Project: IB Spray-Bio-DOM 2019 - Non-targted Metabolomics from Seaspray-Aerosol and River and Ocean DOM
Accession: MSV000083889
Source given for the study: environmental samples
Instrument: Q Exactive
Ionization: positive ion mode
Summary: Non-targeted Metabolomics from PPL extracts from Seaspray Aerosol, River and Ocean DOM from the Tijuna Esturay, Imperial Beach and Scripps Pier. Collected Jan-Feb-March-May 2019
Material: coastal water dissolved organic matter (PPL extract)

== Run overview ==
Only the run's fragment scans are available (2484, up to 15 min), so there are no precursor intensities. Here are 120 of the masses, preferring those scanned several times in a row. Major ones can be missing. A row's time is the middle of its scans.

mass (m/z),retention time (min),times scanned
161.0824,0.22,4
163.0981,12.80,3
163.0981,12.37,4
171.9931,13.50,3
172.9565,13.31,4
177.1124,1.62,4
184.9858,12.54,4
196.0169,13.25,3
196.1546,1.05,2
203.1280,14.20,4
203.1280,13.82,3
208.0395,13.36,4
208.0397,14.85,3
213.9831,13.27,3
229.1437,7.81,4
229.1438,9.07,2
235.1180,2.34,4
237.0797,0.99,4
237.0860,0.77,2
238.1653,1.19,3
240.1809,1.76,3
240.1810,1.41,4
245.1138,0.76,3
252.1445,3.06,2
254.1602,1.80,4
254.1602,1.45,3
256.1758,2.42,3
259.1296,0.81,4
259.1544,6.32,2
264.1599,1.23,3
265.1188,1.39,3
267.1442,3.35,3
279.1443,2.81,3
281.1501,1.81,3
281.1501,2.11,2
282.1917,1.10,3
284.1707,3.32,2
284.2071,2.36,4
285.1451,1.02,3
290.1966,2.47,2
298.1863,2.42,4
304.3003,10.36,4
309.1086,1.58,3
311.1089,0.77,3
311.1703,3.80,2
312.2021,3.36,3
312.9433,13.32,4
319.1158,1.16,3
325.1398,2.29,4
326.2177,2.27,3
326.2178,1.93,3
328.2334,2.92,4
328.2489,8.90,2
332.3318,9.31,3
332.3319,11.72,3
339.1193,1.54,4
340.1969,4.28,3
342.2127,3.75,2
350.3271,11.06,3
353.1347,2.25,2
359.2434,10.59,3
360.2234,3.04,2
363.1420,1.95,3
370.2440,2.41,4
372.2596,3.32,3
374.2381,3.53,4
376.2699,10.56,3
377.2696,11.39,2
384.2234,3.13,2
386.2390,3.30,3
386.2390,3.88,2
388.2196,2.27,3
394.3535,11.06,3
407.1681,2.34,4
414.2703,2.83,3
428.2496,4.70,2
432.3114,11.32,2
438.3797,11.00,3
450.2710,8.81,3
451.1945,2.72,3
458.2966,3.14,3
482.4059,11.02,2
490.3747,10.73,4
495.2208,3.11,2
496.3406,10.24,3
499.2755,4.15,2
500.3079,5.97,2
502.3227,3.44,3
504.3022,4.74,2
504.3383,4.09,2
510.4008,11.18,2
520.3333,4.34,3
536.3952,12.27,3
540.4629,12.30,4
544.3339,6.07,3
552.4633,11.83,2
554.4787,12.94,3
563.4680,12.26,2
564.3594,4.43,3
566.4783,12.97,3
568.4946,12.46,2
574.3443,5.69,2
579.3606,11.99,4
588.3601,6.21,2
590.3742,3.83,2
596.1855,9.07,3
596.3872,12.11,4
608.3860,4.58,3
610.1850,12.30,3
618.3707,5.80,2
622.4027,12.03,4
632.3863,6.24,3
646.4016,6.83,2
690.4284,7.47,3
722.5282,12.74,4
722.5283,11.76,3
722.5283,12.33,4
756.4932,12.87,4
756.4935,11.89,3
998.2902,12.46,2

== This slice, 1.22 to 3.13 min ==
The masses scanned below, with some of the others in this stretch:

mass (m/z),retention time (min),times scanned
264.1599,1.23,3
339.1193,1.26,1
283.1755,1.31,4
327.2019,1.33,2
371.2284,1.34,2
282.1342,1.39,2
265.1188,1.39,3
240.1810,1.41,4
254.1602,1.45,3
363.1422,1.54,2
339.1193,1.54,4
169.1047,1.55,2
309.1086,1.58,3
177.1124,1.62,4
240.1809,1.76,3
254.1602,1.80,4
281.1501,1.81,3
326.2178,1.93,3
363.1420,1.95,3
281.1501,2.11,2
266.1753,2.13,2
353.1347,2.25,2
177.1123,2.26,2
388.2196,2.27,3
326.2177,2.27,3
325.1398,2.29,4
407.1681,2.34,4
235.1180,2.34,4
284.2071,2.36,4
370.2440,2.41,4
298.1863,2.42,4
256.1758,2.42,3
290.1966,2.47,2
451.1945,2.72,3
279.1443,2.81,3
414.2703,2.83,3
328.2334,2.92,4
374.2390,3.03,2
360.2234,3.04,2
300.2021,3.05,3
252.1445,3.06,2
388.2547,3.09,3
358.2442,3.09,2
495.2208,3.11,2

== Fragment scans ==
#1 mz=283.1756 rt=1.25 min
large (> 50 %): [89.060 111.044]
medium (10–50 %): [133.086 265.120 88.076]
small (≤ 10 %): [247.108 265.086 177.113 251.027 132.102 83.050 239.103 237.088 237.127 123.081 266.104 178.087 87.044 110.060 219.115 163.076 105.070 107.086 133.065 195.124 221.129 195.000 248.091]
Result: Small ions: 132.102 C6H14NO2+, 89.060 C4H9O2+, 88.076 C4H10NO+, 83.050 C5H7O+. Possible markers: 89.060 (polyethylene glycol unit).

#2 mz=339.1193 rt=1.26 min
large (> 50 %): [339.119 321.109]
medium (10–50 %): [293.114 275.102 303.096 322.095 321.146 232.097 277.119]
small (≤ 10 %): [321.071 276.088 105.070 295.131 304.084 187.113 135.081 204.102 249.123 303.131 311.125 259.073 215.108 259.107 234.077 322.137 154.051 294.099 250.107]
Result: C15H19N2O7+; most likely C15H18N2O7 as [M+H]+. No structure assigned. Estimated probability 0.84.
Assigned peaks: 105.070 C8H9+ | 135.081 C9H11O+ | 154.051 C7H8NO3+ | 187.113 C13H15O+ | 204.102 C12H14NO2+ | 232.097 C13H14NO3+ | 234.077 C12H12NO4+ | 249.123 C13H17N2O3+ | 250.107 C13H16NO4+ | 259.107 C14H15N2O3+ | 276.088 C14H14NO5+ | 277.119 C14H17N2O4+ | 293.114 C14H17N2O5+ | 294.099 C14H16NO6+ | 311.125 C14H19N2O6+ | 321.109 C15H17N2O6+ | 339.119 C15H19N2O7+ precursor

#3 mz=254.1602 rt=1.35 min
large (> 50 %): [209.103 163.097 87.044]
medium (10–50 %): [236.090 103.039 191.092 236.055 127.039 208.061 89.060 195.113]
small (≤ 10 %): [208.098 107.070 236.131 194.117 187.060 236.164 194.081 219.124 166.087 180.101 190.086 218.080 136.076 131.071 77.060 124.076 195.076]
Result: C10H24NO6+; most likely C10H20O6 as [M+NH4]+. No structure assigned. Estimated probability 0.77.
Assigned peaks: 77.060 C3H9O2+ | 87.044 C4H7O2+ | 89.060 C4H9O2+ | 103.039 C4H7O3+ | 107.070 C4H11O3+ | 127.039 C6H7O3+ | 131.071 C6H11O3+ | 163.097 C7H15O4+ | 166.087 C9H12NO2+ | 191.092 C8H15O5+ | 209.103 C8H17O6+ | 219.124 C10H19O5+

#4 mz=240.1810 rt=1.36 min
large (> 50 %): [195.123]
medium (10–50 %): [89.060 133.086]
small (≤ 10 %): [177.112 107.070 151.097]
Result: Likely 3,6,9,12-Tetraoxatetradecan-1-ol, CCOCCOCCOCCOCCO (C10H22O5, [M+NH4]+). Estimated probability 0.73. Likely class: Organooxygen compounds.
Assigned peaks: 89.060 C4H9O2+ | 107.070 C4H11O3+ (piece *OCCOCCO) | 151.097 C6H15O4+ (piece *OCCOCCOCCO) | 177.112 C8H17O4+ | 195.123 C8H19O5+
Ranked candidates for C10H22O5 [M+NH4]+: 3,6,9,12-Tetraoxatetradecan-1-ol, CCOCCOCCOCCOCCO, p=0.73 | other, p=0.27

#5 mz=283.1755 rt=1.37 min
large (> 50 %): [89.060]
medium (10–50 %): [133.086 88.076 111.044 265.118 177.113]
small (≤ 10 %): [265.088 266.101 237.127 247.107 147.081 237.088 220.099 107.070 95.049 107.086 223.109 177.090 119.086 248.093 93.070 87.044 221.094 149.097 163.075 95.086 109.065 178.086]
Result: [M+H]+ of C12H26O7; best candidate, uncertain: Hexaethylene glycol, OCCOCCOCCOCCOCCOCCO. Estimated probability 0.67. Likely class: Organooxygen compounds.
Assigned peaks: 89.060 C4H9O2+ | 111.044 C6H7O2+ | 147.081 C10H11O+ | 177.113 C8H17O4+
Ranked candidates for C12H26O7 [M+H]+: Hexaethylene glycol, OCCOCCOCCOCCOCCOCCO, p=0.67 | other, p=0.33

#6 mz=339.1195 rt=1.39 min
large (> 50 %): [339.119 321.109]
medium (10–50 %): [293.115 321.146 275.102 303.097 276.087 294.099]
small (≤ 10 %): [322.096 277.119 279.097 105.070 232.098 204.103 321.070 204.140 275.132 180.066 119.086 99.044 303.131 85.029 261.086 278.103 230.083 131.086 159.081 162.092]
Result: C15H19N2O7+; most likely C15H18N2O7 as [M+H]+. No structure assigned. Estimated probability 0.84.
Assigned peaks: 85.029 C4H5O2+ | 99.044 C5H7O2+ | 105.070 C8H9+ | 119.086 C9H11+ | 131.086 C10H11+ | 159.081 C11H11O+ | 162.092 C10H12NO+ | 180.066 C9H10NO3+ | 204.103 C12H14NO2+ | 204.140 C13H18NO+ | 232.098 C13H14NO3+ | 261.086 C13H13N2O4+ | 276.087 C14H14NO5+ | 277.119 C14H17N2O4+ | 278.103 C14H16NO5+ | 279.097 C13H15N2O5+ | 321.109 C15H17N2O6+ | 339.119 C15H19N2O7+ precursor

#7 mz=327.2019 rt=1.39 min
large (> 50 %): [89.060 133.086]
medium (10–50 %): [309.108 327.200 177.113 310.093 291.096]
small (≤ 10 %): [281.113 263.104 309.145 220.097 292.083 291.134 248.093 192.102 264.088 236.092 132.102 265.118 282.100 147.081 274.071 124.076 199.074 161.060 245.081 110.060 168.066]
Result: C14H30O8, seen as [M+H]+; assigned to heptaethylene glycol, OCCOCCOCCOCCOCCOCCOCCO. Estimated probability 0.92. Likely class: Organooxygen compounds. This scan alone may not settle the call.
Assigned peaks: 89.060 C4H9O2+ (piece *CCOCCO) | 177.113 C8H17O4+ (piece *CCOCCOCCOCCO) | 327.200 C14H31O8+ precursor
Ranked candidates for C14H30O8 [M+H]+: heptaethylene glycol, OCCOCCOCCOCCOCCOCCOCCO, p=0.92 | other, p=0.08

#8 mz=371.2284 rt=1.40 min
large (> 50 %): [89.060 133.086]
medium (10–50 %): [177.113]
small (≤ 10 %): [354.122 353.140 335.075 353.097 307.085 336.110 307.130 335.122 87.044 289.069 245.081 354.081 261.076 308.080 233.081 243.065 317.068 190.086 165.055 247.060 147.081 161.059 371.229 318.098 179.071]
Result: [M+H]+ of C16H34O9; best candidate, uncertain: Octaethylene glycol, OCCOCCOCCOCCOCCOCCOCCOCCO. This scan alone may not settle the call. Estimated probability 0.70.
Assigned peaks: 87.044 C4H7O2+ | 89.060 C4H9O2+ | 177.113 C8H17O4+ | 371.229 C16H35O9+ precursor
Ranked candidates for C16H34O9 [M+H]+: Octaethylene glycol, OCCOCCOCCOCCOCCOCCOCCOCCO, p=0.70 | other, p=0.30

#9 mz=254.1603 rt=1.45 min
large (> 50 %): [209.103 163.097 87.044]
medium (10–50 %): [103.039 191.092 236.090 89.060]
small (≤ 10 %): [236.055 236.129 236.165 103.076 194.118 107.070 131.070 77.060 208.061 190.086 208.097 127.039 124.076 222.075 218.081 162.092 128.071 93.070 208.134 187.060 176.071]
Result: C10H24NO6+; most likely C10H20O6 as [M+NH4]+. No structure assigned. Estimated probability 0.79.
Assigned peaks: 77.060 C3H9O2+ | 87.044 C4H7O2+ | 89.060 C4H9O2+ | 103.039 C4H7O3+ | 103.076 C5H11O2+ | 107.070 C4H11O3+ | 127.039 C6H7O3+ | 131.070 C6H11O3+ | 163.097 C7H15O4+ | 191.092 C8H15O5+ | 209.103 C8H17O6+

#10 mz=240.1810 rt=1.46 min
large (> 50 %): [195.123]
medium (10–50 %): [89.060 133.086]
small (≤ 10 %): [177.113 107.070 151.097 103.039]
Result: Likely 3,6,9,12-Tetraoxatetradecan-1-ol, CCOCCOCCOCCOCCO (C10H22O5, [M+NH4]+). Estimated probability 0.73. Likely class: Organooxygen compounds.
Assigned peaks: 89.060 C4H9O2+ | 103.039 C4H7O3+ | 107.070 C4H11O3+ (piece *OCCOCCO) | 151.097 C6H15O4+ (piece *OCCOCCOCCO) | 177.113 C8H17O4+ | 195.123 C8H19O5+
Ranked candidates for C10H22O5 [M+NH4]+: 3,6,9,12-Tetraoxatetradecan-1-ol, CCOCCOCCOCCOCCO, p=0.73 | other, p=0.27

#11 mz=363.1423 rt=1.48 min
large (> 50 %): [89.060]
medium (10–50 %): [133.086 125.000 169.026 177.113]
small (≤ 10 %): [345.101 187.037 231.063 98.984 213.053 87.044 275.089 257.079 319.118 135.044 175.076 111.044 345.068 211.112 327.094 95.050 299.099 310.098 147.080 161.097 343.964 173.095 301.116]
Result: [M+H]+ of C12H27O10P; best candidate, uncertain: hexaethylene glycol monophosphate, O=P(O)(O)OCCOCCOCCOCCOCCOCCO. Estimated probability 0.63. Likely class: Organic phosphoric acids and derivatives.
Assigned peaks: 87.044 C4H7O2+ | 89.060 C4H9O2+ | 98.984 H4O4P+ | 125.000 C2H6O4P+ | 169.026 C4H10O5P+ | 177.113 C8H17O4+ | 187.037 C4H12O6P+ | 213.053 C6H14O6P+ | 231.063 C6H16O7P+ | 257.079 C8H18O7P+ | 275.089 C8H20O8P+
Ranked candidates for C12H27O10P [M+H]+: hexaethylene glycol monophosphate, O=P(O)(O)OCCOCCOCCOCCOCCOCCO, p=0.63 | bis[2-[2-(2-hydroxyethoxy)ethoxy]ethyl] hydrogen phosphate, O=P(O)(OCCOCCOCCO)OCCOCCOCCO, p=0.11 | other, p=0.26

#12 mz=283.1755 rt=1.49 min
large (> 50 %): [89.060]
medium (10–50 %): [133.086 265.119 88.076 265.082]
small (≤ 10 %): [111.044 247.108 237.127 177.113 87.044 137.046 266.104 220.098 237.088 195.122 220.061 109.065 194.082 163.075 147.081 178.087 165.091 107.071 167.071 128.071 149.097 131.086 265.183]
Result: Small ions: 137.046 C5H5N4O+, 89.060 C4H9O2+, 88.076 C4H10NO+. Possible markers: 89.060 (polyethylene glycol unit).

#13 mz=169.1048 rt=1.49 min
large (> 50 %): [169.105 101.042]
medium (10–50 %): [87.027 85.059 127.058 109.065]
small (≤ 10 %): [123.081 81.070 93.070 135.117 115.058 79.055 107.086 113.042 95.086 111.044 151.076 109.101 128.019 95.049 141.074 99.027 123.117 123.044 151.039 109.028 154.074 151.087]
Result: Composition C10H17S+; not identified further. This scan alone may not settle the call. Estimated probability 0.97.
Assigned peaks: 79.055 C6H7+ | 81.070 C6H9+ | 87.027 C4H7S+ | 93.070 C7H9+ | 95.086 C7H11+ | 101.042 C5H9S+ | 107.086 C8H11+ | 109.101 C8H13+ | 113.042 C6H9S+ | 115.058 C6H11S+ | 127.058 C7H11S+ | 135.117 C10H15+ | 169.105 C10H17S+ precursor

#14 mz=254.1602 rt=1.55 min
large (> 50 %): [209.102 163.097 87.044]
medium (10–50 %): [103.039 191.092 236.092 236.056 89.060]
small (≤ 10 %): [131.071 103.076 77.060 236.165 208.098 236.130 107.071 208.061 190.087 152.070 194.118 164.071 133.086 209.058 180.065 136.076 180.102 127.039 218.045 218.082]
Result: C10H24NO6+; most likely C10H20O6 as [M+NH4]+. No structure assigned. Estimated probability 0.78.
Assigned peaks: 77.060 C3H9O2+ | 87.044 C4H7O2+ | 89.060 C4H9O2+ | 103.039 C4H7O3+ | 103.076 C5H11O2+ | 107.071 C4H11O3+ | 127.039 C6H7O3+ | 131.071 C6H11O3+ | 152.070 C8H10NO2+ | 163.097 C7H15O4+ | 191.092 C8H15O5+ | 209.102 C8H17O6+

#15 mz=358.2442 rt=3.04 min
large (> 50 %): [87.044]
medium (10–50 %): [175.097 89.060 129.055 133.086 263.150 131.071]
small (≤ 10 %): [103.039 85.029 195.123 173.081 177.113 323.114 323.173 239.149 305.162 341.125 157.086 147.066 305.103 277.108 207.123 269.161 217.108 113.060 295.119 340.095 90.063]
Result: Small ions: 157.086 C8H13O3+, 131.071 C6H11O3+, 129.055 C6H9O3+, 103.039 C4H7O3+, 89.060 C4H9O2+, 87.044 C4H7O2+, 85.029 C4H5O2+. Possible markers: 89.060 (polyethylene glycol unit).

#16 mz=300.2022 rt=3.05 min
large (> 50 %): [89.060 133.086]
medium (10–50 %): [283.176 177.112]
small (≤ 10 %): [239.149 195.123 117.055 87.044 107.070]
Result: Likely Hexaethylene glycol, OCCOCCOCCOCCOCCOCCO (C12H26O7, [M+NH4]+). Estimated probability 0.77. Likely class: Organooxygen compounds.
Assigned peaks: 89.060 C4H9O2+ (piece *CCOCCO) | 283.176 C12H27O7+
Ranked candidates for C12H26O7 [M+NH4]+: Hexaethylene glycol, OCCOCCOCCOCCOCCOCCO, p=0.77 | other, p=0.23

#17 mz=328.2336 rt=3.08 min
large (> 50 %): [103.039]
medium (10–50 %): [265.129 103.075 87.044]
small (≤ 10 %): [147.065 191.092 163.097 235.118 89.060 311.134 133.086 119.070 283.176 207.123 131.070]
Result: C14H34NO7+; most likely C14H30O7 as [M+NH4]+. No structure assigned. Estimated probability 0.89. Likely class: Organooxygen compounds. This scan alone may not settle the call.
Assigned peaks: 87.044 C4H7O2+ | 89.060 C4H9O2+ | 103.039 C4H7O3+ | 103.075 C5H11O2+ | 119.070 C5H11O3+ | 147.065 C6H11O4+ | 163.097 C7H15O4+

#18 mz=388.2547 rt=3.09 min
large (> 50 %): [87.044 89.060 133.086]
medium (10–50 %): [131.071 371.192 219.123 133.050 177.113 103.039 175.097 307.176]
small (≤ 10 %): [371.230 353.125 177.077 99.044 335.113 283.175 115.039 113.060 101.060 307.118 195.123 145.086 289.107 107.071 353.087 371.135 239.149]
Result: Tentatively COC(COCCOCCOCCOCCOCCOCCO)OC or a related isomer (C16H34O9, [M+NH4]+). Estimated probability 0.50. Likely class: Organooxygen compounds.
Assigned peaks: 87.044 C4H7O2+ | 89.060 C4H9O2+ | 99.044 C5H7O2+ | 101.060 C5H9O2+ | 103.039 C4H7O3+ | 113.060 C6H9O2+ | 115.039 C5H7O3+ | 131.071 C6H11O3+ | 133.050 C5H9O4+ | 175.097 C8H15O4+ | 177.077 C7H13O5+ | 177.113 C8H17O4+ | 195.123 C8H19O5+ | 283.175 C12H27O7+ | 307.176 C14H27O7+

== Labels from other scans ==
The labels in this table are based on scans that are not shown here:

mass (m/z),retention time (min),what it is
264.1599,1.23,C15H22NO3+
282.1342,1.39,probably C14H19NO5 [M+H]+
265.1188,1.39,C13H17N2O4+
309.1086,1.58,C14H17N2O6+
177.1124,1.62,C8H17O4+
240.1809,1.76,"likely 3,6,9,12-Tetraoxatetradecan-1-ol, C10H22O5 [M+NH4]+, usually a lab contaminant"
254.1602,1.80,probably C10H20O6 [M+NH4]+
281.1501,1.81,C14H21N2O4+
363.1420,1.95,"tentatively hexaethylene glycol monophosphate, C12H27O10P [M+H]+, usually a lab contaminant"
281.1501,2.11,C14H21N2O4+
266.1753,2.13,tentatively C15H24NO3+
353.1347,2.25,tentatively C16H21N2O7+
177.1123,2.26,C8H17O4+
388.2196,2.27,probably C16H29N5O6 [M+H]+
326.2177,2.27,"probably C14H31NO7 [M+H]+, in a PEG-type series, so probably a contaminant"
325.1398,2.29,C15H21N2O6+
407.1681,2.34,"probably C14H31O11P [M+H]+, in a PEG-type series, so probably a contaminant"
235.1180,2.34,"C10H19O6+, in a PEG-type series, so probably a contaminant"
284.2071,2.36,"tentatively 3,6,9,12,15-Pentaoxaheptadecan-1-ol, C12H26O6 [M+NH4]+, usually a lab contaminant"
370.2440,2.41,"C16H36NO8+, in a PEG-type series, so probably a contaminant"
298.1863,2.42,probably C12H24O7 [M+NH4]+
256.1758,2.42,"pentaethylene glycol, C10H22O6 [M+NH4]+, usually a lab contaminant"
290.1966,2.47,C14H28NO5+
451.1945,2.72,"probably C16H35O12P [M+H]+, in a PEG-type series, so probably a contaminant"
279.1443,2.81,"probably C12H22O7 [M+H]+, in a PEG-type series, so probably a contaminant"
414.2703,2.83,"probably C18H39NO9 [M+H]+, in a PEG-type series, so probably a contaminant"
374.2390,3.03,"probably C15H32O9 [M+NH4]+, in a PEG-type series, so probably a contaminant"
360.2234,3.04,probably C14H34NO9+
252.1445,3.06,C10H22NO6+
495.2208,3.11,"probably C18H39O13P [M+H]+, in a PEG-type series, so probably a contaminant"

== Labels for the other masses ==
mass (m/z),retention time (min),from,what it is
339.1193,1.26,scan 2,probably C15H18N2O7 [M+H]+
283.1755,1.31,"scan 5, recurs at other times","tentatively Hexaethylene glycol, C12H26O7 [M+H]+, usually a lab contaminant (perhaps background, or a peak's tail)"
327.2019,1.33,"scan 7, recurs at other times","likely heptaethylene glycol, C14H30O8 [M+H]+, usually a lab contaminant (perhaps background, or a peak's tail)"
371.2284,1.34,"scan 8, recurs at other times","tentatively Octaethylene glycol, C16H34O9 [M+H]+, usually a lab contaminant (perhaps background, or a peak's tail)"
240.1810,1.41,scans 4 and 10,"likely 3,6,9,12-Tetraoxatetradecan-1-ol, C10H22O5 [M+NH4]+, usually a lab contaminant"
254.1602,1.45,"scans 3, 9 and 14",probably C10H20O6 [M+NH4]+
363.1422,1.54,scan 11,"tentatively hexaethylene glycol monophosphate, C12H27O10P [M+H]+, usually a lab contaminant"
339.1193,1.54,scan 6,probably C15H18N2O7 [M+H]+
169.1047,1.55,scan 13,probably C10H17S+
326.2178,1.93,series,"probably an ethoxylated polymer, one of a series with steps of C2H4O"
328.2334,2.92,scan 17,"probably C14H30O7 [M+NH4]+, in a PEG-type series, so probably a contaminant"
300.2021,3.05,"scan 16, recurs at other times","likely Hexaethylene glycol, C12H26O7 [M+NH4]+, usually a lab contaminant (perhaps background, or a peak's tail)"
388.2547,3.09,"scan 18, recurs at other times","tentatively COC(COCCOCCOCCOCCOCCOCCO)OC or an isomer, C16H34O9 [M+NH4]+, usually a lab contaminant (perhaps background, or a peak's tail)"
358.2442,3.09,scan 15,unassigned